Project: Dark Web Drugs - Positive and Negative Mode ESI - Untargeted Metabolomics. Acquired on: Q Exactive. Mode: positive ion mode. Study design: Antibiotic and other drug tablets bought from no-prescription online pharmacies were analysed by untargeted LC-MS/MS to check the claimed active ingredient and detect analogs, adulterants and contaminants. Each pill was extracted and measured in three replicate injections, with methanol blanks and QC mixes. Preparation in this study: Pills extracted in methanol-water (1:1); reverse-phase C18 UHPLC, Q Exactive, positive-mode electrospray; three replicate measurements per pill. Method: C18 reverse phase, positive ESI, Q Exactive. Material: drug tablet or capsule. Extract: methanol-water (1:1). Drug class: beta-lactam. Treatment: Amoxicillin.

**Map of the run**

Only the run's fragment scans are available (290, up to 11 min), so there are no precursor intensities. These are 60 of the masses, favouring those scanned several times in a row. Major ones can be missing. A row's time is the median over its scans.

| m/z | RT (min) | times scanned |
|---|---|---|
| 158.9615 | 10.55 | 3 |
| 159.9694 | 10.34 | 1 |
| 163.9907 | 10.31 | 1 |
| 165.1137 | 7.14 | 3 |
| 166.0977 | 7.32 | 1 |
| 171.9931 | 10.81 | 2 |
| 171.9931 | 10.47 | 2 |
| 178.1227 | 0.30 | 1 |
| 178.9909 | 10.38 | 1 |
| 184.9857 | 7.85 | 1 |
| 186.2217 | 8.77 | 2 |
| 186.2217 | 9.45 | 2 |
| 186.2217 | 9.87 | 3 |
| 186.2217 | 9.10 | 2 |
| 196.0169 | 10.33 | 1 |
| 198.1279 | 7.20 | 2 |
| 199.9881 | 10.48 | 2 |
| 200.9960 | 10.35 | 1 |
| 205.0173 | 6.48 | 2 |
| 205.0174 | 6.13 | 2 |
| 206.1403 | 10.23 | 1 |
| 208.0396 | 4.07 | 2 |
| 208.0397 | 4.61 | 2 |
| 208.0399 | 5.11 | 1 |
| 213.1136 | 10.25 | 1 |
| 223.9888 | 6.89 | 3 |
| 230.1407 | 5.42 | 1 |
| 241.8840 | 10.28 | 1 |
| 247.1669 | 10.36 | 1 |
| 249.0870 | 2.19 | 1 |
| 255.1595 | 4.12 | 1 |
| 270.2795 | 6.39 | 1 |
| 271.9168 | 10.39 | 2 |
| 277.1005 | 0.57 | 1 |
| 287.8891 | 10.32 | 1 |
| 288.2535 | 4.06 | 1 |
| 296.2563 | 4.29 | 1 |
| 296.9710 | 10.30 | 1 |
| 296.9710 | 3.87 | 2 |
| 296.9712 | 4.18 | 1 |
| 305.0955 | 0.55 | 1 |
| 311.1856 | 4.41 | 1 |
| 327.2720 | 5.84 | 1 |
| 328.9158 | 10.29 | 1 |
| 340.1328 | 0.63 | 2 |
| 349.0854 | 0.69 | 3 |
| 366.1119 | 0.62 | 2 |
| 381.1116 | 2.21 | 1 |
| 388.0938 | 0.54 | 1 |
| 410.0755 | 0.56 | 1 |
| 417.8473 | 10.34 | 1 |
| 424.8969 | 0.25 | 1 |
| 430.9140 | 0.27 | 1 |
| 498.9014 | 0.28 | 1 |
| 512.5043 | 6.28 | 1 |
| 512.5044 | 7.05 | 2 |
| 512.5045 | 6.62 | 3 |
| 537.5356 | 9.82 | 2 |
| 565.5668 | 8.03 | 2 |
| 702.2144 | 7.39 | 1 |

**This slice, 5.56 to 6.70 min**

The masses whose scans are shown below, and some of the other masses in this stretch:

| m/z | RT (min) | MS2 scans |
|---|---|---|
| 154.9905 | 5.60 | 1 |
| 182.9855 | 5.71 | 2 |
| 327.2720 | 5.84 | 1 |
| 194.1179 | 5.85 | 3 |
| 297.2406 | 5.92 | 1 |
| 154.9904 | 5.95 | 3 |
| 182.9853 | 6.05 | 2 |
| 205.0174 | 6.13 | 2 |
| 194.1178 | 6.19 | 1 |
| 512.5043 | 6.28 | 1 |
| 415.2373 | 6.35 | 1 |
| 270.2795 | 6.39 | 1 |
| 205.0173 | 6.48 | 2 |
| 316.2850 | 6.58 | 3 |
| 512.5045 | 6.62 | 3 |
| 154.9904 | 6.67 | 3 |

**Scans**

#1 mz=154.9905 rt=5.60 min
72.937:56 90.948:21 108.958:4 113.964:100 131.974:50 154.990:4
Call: Reads as inorganic or metal-containing ion. Estimated probability 0.80.

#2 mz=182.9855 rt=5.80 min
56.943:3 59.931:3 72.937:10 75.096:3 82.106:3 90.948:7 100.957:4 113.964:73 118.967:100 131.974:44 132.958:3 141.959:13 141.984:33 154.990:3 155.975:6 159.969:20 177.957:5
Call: Reads as inorganic or metal-containing ion. Estimated probability 0.80.

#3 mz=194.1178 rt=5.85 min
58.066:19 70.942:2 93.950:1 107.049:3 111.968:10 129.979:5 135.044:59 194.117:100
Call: Tentatively (4-carboxyphenyl)methyl-trimethylazanium, C[N+](C)(C)Cc1ccc(C(=O)O)cc1 (C11H16NO2, [M]+). Estimated probability 0.58.
Fragment ions: 58.066: C3H8N+; 107.049: C7H7O+; 135.044: C8H7O2+; 194.117: precursor
Possible structures for C11H16NO2 [M]+ (probability): (4-carboxyphenyl)methyl-trimethylazanium, C[N+](C)(C)Cc1ccc(C(=O)O)cc1, p=58%; (3-carboxyphenyl)methyl-trimethylazanium, C[N+](C)(C)Cc1cccc(C(=O)O)c1, p=6%; not listed, p=36%

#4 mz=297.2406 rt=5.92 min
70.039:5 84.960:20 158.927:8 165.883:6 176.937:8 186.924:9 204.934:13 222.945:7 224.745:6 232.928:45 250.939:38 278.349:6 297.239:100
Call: Reads as inorganic or metal-containing ion. Estimated probability 0.80.

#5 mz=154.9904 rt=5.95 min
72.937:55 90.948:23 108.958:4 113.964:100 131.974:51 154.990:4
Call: Reads as inorganic or metal-containing ion. Estimated probability 0.80.

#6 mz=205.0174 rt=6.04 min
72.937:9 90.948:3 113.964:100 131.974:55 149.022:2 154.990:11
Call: Reads as inorganic or metal-containing ion. Estimated probability 0.80.

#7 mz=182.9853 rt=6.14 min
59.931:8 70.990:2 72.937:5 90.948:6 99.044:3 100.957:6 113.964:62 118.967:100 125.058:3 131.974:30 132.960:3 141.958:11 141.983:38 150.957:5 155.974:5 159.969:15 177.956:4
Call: Reads as inorganic or metal-containing ion. Estimated probability 0.80.

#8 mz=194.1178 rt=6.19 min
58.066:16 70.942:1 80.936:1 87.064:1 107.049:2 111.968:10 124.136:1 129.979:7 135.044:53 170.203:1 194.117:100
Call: Tentatively (4-carboxyphenyl)methyl-trimethylazanium, C[N+](C)(C)Cc1ccc(C(=O)O)cc1 (C11H16NO2, [M]+). Estimated probability 0.58.
Fragment ions: 58.066: C3H8N+; 107.049: C7H7O+; 135.044: C8H7O2+; 194.117: precursor
Possible structures for C11H16NO2 [M]+ (probability): (4-carboxyphenyl)methyl-trimethylazanium, C[N+](C)(C)Cc1ccc(C(=O)O)cc1, p=58%; (3-carboxyphenyl)methyl-trimethylazanium, C[N+](C)(C)Cc1cccc(C(=O)O)c1, p=6%; not listed, p=36%

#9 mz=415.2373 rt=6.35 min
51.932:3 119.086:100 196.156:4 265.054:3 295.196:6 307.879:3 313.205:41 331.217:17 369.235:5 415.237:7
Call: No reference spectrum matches. Ranked ion formulas (unconfirmed): C18H41O6P2+ 0.36; C19H35N4O4S+ 0.10.

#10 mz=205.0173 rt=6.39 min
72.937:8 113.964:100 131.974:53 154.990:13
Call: Reads as inorganic or metal-containing ion. Estimated probability 0.80.

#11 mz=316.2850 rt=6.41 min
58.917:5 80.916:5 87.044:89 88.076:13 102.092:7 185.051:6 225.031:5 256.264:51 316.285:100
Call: Likely formula C18H37NO3 ([M+H]+, ion C18H38NO3+). Estimated probability 0.80.
Fragment ions: 87.044: C4H7O2+; 88.076: C4H10NO+; 102.092: C5H12NO+; 256.264: C16H34NO+; 316.285: precursor
Possible structures for C18H37NO3 [M+H]+ (probability): 2-[dodecyl(2-hydroxyethyl)amino]ethyl acetate, CCCCCCCCCCCCN(CCO)CCOC(C)=O, p=51%; not listed, p=49%

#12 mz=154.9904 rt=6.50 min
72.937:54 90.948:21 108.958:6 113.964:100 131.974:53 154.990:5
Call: Reads as inorganic or metal-containing ion. Estimated probability 0.80.

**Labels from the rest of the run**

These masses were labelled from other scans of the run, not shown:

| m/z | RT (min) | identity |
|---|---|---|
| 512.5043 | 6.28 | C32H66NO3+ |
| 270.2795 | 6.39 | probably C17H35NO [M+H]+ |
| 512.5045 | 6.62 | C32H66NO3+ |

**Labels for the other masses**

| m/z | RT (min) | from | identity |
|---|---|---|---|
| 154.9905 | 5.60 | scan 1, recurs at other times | probably an inorganic or metal-containing ion (perhaps background, or a peak's tail) |
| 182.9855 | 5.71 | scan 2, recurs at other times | probably an inorganic or metal-containing ion (perhaps background, or a peak's tail) |
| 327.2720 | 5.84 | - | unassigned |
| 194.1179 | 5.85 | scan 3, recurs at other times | tentatively (4-carboxyphenyl)methyl-trimethylazanium, C11H16NO2 [M]+, usually a lab contaminant (perhaps background, or a peak's tail) |
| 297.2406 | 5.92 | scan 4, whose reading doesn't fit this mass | unassigned |
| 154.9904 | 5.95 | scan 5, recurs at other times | probably an inorganic or metal-containing ion (perhaps background, or a peak's tail) |
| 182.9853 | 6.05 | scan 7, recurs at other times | probably an inorganic or metal-containing ion (perhaps background, or a peak's tail) |
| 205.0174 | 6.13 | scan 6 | probably an inorganic or metal-containing ion |
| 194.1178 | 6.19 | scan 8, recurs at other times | tentatively (4-carboxyphenyl)methyl-trimethylazanium, C11H16NO2 [M]+, usually a lab contaminant (perhaps background, or a peak's tail) |
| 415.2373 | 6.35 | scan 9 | unassigned |
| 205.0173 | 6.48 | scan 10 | probably an inorganic or metal-containing ion |
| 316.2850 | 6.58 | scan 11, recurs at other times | probably C18H37NO3 [M+H]+ (perhaps background, or a peak's tail) |
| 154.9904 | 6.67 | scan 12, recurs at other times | probably an inorganic or metal-containing ion (perhaps background, or a peak's tail) |